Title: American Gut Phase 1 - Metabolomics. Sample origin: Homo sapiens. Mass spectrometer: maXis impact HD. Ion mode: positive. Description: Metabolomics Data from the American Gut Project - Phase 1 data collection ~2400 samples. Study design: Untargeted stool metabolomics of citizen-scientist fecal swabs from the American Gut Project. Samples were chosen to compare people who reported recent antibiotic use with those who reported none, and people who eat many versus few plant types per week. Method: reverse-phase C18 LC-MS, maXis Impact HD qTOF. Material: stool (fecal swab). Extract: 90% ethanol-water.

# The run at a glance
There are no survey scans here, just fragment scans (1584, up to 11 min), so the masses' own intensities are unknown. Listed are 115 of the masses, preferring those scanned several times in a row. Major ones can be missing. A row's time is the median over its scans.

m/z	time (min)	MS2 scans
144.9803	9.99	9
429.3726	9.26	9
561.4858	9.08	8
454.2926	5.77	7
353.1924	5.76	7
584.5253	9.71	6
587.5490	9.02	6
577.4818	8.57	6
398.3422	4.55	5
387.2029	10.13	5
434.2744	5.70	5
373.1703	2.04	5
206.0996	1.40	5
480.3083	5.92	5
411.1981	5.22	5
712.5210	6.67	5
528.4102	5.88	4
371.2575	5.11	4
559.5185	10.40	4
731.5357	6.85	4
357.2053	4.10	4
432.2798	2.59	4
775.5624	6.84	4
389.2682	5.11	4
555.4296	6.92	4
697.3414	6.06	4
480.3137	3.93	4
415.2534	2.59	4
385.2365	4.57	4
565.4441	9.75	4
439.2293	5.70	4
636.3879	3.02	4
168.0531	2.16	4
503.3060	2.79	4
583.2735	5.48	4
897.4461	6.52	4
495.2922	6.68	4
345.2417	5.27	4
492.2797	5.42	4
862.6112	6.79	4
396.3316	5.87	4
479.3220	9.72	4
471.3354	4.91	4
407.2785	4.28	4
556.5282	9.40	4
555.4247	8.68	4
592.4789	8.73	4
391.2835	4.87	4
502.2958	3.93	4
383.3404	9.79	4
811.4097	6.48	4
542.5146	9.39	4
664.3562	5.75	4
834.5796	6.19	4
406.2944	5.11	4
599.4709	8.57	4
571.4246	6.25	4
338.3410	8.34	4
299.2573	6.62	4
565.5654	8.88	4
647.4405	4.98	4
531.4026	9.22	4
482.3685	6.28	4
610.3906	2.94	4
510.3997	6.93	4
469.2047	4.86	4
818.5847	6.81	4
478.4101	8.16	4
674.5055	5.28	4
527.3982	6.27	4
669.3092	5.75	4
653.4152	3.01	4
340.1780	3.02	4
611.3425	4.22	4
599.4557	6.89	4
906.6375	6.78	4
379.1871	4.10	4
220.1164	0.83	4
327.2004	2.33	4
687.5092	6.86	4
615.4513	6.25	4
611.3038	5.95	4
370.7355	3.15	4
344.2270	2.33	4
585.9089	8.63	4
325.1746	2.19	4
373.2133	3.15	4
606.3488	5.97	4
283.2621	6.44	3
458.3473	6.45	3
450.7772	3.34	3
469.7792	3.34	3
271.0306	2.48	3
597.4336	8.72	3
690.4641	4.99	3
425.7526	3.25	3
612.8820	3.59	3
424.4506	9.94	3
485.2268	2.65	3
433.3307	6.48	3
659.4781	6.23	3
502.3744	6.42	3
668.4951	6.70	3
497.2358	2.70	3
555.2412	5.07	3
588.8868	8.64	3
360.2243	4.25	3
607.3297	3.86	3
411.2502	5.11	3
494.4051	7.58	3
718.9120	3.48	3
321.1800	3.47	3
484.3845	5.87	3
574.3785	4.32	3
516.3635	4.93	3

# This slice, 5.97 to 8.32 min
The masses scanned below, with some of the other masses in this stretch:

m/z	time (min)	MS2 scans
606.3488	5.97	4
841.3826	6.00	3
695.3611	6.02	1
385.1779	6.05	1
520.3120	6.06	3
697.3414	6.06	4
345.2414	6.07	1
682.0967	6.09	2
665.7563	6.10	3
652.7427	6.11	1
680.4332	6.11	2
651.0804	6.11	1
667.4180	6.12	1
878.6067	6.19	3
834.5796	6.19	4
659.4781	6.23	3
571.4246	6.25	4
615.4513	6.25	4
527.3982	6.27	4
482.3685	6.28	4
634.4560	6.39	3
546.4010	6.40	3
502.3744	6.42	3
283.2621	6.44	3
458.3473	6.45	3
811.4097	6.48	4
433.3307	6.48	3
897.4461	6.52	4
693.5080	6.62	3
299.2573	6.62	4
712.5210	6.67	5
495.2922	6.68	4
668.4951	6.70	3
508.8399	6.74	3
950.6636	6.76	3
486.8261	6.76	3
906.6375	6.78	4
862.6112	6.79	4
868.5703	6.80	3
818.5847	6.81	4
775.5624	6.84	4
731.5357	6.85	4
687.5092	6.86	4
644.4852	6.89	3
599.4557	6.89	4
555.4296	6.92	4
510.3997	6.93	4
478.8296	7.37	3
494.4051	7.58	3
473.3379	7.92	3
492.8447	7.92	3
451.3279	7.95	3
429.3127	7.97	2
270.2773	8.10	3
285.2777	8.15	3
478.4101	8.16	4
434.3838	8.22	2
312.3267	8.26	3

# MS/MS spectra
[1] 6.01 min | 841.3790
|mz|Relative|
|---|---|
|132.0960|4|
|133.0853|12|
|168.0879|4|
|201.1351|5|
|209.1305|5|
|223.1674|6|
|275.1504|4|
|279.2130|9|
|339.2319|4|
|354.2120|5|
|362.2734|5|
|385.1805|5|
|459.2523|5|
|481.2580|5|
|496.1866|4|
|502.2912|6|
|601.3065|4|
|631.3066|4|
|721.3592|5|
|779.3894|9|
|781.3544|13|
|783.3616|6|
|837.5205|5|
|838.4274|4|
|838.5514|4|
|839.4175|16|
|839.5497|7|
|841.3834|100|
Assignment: Best ion formula, uncertain: C39H62NaO18+. Another ion of the same compound would help confirm this.

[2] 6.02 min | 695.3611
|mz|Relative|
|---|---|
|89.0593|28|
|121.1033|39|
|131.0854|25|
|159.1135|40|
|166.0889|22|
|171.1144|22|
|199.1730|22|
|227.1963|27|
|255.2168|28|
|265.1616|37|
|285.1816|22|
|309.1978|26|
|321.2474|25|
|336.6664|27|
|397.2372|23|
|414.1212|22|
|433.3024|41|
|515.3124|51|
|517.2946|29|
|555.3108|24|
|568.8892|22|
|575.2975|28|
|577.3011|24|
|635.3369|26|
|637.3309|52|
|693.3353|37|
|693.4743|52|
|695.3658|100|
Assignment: The ion is C36H55O13+. This scan alone may not settle the call. Much of the strong signal is not assigned to this ion.

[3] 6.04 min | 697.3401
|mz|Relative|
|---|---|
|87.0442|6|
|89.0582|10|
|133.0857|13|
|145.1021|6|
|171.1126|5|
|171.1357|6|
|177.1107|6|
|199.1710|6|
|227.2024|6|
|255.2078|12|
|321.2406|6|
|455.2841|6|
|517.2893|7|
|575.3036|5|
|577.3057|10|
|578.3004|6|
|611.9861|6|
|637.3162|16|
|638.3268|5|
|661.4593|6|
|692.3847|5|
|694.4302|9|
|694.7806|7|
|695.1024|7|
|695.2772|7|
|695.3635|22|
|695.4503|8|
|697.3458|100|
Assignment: Precursor loses C2H4O2 to 637.3162. Small ions: 87.0442 C4H7O2+.

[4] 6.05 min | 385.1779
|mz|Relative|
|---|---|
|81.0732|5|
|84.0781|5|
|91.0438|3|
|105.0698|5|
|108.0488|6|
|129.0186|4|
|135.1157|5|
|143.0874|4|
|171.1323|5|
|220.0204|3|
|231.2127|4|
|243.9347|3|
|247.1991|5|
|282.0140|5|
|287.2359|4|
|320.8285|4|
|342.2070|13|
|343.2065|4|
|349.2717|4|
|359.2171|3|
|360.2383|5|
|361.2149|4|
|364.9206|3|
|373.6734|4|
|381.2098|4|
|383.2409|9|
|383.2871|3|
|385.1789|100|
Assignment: Small ions: 135.1157 C10H15+, 129.0186 C5H5O4+, 105.0698 C8H9+.

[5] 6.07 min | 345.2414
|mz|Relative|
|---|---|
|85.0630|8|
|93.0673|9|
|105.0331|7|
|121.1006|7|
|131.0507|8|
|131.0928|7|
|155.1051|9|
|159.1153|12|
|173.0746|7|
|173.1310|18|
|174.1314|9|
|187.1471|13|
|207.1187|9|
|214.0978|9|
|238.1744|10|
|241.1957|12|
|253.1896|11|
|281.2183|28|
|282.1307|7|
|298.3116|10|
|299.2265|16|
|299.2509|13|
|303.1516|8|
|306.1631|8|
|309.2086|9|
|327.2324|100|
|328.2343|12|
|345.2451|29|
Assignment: C22H33O3+; most likely C22H32O3 as [M+H]+. No structure assigned.
Ranked candidates for C22H32O3 [M+H]+: Medrysone, CC(=O)C1CCC2C3CC(C)C4=CC(=O)CCC4(C)C3C(O)CC12C, p=0.34; CC(=O)C1CCC2C3CCC4(C)CC(=O)CCC4(C)C3C3OC3C12C, p=0.03; CCC1CC2C3CCC4=CC(=O)CCC4C3CCC2(C)C1C(=O)CO, p=0.03; not listed, p=0.60
Peak formulas, by exact mass: 345.2451: precursor; 327.2324: C22H31O2+; 241.1957: C18H25+; 187.1471: C14H19+; 173.1310: C13H17+; 121.1006: C9H13+; 105.0331: C7H5O+

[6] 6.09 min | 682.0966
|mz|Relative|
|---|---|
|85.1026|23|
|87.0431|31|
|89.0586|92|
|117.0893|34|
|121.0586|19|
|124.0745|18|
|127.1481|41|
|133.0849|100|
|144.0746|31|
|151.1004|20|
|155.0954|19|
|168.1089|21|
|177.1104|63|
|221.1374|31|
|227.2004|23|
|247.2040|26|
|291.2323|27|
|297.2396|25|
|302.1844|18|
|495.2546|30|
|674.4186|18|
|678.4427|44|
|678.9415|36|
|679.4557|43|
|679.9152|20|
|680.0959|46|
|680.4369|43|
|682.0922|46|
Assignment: Small ions: 127.1481 C9H19+, 89.0586 C4H9O2+, 87.0431 C4H7O2+. Possible markers: 89.0586 (polyethylene glycol unit).

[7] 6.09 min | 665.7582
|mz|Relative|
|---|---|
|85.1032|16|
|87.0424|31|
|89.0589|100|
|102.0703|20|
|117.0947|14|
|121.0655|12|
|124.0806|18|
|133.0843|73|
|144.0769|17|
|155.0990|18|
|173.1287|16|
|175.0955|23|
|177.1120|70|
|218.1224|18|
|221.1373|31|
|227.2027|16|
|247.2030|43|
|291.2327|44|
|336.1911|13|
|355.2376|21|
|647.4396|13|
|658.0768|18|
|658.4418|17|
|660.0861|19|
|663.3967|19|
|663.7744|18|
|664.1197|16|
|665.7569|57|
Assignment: Small ions: 121.0655 C8H9O+, 89.0589 C4H9O2+. Possible markers: 89.0589 (polyethylene glycol unit).

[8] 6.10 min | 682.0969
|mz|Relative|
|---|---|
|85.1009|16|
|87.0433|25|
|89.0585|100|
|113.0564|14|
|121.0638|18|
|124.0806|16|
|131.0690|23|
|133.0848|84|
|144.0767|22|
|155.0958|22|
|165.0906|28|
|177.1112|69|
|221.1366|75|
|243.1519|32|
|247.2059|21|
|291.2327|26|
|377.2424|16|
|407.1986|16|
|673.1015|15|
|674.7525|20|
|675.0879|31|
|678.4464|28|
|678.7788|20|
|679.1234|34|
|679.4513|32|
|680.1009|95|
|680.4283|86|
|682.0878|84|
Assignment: Small ions: 87.0433 C4H7O2+, 85.1009 C6H13+.

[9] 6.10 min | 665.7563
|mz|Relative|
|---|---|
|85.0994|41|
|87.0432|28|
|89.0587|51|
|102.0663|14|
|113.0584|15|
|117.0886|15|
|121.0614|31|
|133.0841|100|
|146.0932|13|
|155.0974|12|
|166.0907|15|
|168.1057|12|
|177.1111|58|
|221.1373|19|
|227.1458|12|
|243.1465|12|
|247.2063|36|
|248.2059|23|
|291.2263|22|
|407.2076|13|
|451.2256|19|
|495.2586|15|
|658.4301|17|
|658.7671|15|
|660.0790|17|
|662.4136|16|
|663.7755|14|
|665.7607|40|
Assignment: Small ions: 89.0587 C4H9O2+, 87.0432 C4H7O2+. Possible markers: 89.0587 (polyethylene glycol unit).

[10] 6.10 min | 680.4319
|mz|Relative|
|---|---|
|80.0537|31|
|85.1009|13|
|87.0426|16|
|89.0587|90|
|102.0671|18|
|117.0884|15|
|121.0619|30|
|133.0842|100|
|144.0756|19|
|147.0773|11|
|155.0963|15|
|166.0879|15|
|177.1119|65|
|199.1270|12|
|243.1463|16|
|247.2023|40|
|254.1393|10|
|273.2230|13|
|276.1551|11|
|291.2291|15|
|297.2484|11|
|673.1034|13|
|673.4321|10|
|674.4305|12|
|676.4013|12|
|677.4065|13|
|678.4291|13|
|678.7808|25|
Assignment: Small ions: 144.0756 C5H10N3O2+, 89.0587 C4H9O2+, 85.1009 C6H13+. Possible markers: 89.0587 (polyethylene glycol unit).

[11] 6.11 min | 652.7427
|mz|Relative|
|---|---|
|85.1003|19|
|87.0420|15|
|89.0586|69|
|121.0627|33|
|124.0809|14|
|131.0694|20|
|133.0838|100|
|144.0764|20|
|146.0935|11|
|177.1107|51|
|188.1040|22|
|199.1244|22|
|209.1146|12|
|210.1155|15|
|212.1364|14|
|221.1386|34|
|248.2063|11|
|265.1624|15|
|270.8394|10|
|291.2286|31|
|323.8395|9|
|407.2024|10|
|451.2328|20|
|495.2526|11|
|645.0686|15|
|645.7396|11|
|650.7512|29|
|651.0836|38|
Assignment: Small ions: 89.0586 C4H9O2+, 85.1003 C6H13+. Possible markers: 89.0586 (polyethylene glycol unit).

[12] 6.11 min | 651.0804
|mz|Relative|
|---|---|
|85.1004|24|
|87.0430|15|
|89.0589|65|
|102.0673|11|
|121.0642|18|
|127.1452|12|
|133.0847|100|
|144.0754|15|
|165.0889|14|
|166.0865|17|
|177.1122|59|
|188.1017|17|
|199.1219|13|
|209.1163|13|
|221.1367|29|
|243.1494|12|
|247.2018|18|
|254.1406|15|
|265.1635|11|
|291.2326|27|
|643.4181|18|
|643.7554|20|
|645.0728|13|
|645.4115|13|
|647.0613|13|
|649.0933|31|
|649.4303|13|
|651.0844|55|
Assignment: Small ions: 89.0589 C4H9O2+, 87.0430 C4H7O2+, 85.1004 C6H13+. Possible markers: 89.0589 (polyethylene glycol unit).

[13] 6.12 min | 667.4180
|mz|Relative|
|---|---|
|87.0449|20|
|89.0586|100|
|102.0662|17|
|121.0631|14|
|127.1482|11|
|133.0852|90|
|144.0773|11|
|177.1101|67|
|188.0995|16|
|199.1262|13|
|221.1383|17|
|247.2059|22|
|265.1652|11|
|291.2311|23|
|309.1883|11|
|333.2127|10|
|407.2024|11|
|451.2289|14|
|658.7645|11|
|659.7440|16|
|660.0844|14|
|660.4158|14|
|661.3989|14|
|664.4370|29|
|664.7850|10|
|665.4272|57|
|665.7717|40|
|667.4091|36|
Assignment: Small ions: 127.1482 C9H19+, 89.0586 C4H9O2+, 87.0449 C4H7O2+. Possible markers: 89.0586 (polyethylene glycol unit).

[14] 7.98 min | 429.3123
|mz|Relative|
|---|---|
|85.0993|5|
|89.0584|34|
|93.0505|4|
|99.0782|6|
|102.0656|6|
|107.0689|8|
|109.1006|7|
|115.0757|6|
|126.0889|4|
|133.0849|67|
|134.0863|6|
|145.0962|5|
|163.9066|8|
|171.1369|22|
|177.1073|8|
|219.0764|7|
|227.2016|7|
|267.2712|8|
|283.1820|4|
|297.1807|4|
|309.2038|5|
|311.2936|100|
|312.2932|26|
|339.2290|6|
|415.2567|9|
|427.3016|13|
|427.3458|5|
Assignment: Best ion formula, uncertain: C26H41N2O3+. This scan alone may not settle the call.

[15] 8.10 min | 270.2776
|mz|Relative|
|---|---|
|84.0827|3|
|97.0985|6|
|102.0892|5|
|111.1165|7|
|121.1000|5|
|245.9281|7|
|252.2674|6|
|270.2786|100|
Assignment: The ion is C17H36NO+. This scan alone may not settle the call.

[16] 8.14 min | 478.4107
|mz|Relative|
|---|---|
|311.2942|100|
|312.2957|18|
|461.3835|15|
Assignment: The ion is C26H56NO6+. Much of the strong signal is not assigned to this ion.

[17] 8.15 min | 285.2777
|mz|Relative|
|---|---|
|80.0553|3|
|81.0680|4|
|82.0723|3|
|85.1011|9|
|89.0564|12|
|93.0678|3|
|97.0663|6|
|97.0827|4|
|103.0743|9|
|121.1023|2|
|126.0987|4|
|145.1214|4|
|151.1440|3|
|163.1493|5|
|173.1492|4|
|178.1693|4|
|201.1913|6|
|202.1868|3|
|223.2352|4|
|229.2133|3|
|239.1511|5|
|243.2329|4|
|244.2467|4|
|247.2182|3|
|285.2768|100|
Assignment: The ion is C18H37O2+.

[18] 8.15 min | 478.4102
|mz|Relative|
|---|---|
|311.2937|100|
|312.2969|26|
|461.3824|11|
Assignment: The ion is C26H56NO6+. Much of the strong signal is not assigned to this ion.

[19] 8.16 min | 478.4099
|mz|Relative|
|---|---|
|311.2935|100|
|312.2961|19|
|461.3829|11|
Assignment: The ion is C26H56NO6+. Much of the strong signal is not assigned to this ion.

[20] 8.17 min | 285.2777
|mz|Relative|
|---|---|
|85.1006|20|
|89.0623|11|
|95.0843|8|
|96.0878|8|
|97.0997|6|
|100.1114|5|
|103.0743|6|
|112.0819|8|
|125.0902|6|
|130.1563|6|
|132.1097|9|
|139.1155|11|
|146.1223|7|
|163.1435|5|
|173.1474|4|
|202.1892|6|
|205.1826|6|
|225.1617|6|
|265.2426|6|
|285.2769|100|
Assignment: C18H37O2+; most likely C18H36O2 as [M+H]+. No structure assigned.

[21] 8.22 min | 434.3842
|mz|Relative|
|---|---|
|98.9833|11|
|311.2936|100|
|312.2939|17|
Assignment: The ion is C24H52NO5+. Much of the strong signal is not assigned to this ion.

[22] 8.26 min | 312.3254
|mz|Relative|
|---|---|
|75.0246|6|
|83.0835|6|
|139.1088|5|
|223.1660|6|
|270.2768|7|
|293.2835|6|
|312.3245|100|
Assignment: Best ion formula, uncertain: C20H42NO+. This scan alone may not settle the call.

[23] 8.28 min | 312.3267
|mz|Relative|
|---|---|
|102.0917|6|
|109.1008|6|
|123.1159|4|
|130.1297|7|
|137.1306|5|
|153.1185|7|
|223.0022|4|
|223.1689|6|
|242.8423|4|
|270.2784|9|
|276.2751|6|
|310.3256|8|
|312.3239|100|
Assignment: Best ion formula, uncertain: C20H42NO+.

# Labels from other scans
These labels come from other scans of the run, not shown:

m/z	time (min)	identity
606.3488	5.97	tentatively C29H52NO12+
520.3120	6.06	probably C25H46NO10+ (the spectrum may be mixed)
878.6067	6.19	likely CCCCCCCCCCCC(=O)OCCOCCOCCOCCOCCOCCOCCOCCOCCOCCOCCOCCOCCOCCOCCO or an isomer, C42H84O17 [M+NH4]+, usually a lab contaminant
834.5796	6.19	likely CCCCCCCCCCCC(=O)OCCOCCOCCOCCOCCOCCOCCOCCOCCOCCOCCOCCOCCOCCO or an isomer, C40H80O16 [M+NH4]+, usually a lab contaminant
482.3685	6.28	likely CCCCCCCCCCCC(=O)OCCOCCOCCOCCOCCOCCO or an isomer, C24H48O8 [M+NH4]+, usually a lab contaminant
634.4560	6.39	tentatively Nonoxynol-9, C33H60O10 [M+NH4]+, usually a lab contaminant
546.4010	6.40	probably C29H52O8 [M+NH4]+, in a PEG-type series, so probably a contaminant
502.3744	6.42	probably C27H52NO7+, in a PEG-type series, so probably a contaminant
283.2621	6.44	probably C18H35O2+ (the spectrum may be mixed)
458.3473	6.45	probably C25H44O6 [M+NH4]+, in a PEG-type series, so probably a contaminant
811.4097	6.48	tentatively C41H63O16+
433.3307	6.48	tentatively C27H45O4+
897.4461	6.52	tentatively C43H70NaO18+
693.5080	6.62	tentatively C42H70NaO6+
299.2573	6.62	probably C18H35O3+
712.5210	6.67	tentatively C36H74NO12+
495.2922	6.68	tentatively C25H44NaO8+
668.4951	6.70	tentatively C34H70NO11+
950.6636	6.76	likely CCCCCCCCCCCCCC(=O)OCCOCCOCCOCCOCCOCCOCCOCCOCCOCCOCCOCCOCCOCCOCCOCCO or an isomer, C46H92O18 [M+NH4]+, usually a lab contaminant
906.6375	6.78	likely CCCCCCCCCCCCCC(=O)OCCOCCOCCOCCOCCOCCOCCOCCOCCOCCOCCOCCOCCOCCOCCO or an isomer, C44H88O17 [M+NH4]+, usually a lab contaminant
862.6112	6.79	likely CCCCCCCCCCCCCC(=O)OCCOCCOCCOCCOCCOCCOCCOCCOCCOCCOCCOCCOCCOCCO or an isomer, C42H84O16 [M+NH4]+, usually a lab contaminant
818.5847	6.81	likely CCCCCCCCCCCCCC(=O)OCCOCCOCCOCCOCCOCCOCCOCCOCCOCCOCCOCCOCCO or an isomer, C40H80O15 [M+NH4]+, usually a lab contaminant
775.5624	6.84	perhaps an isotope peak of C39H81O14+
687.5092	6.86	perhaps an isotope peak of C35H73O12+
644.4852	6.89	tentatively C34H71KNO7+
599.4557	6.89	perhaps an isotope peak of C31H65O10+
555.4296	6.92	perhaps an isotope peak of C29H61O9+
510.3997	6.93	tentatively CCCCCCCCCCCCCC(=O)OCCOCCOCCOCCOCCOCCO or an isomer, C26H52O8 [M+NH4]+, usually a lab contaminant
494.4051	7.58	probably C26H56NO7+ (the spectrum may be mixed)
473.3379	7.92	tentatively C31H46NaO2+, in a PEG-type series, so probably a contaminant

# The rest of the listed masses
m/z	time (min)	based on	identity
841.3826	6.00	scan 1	tentatively C39H62NaO18+
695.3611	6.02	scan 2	probably C36H55O13+ (the spectrum may be mixed)
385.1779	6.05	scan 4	unassigned
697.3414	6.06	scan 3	unassigned
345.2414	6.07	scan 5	probably C22H32O3 [M+H]+
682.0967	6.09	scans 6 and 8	unassigned
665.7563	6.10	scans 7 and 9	unassigned
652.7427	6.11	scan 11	unassigned
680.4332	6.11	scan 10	unassigned
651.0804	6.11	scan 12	unassigned
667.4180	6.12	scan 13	unassigned
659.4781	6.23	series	probably an ethoxylated polymer, one of a series 44.026 Da apart in neutral mass
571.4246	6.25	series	probably an ethoxylated polymer, one of a series 44.026 Da apart in neutral mass
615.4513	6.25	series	probably an ethoxylated polymer, one of a series 44.026 Da apart in neutral mass
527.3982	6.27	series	probably an ethoxylated polymer, one of a series 44.026 Da apart in neutral mass
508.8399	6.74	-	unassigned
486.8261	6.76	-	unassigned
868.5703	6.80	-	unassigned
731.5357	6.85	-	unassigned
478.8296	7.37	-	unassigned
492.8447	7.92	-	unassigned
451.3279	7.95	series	probably an ethoxylated polymer, one of a series 44.026 Da apart in neutral mass
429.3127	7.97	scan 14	tentatively C26H41N2O3+
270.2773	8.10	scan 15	probably C17H36NO+
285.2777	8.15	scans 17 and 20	probably C18H36O2 [M+H]+
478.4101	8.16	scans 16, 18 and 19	probably C26H56NO6+ (the spectrum may be mixed)
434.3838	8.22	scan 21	probably C24H52NO5+ (the spectrum may be mixed)
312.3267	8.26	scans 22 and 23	tentatively C20H42NO+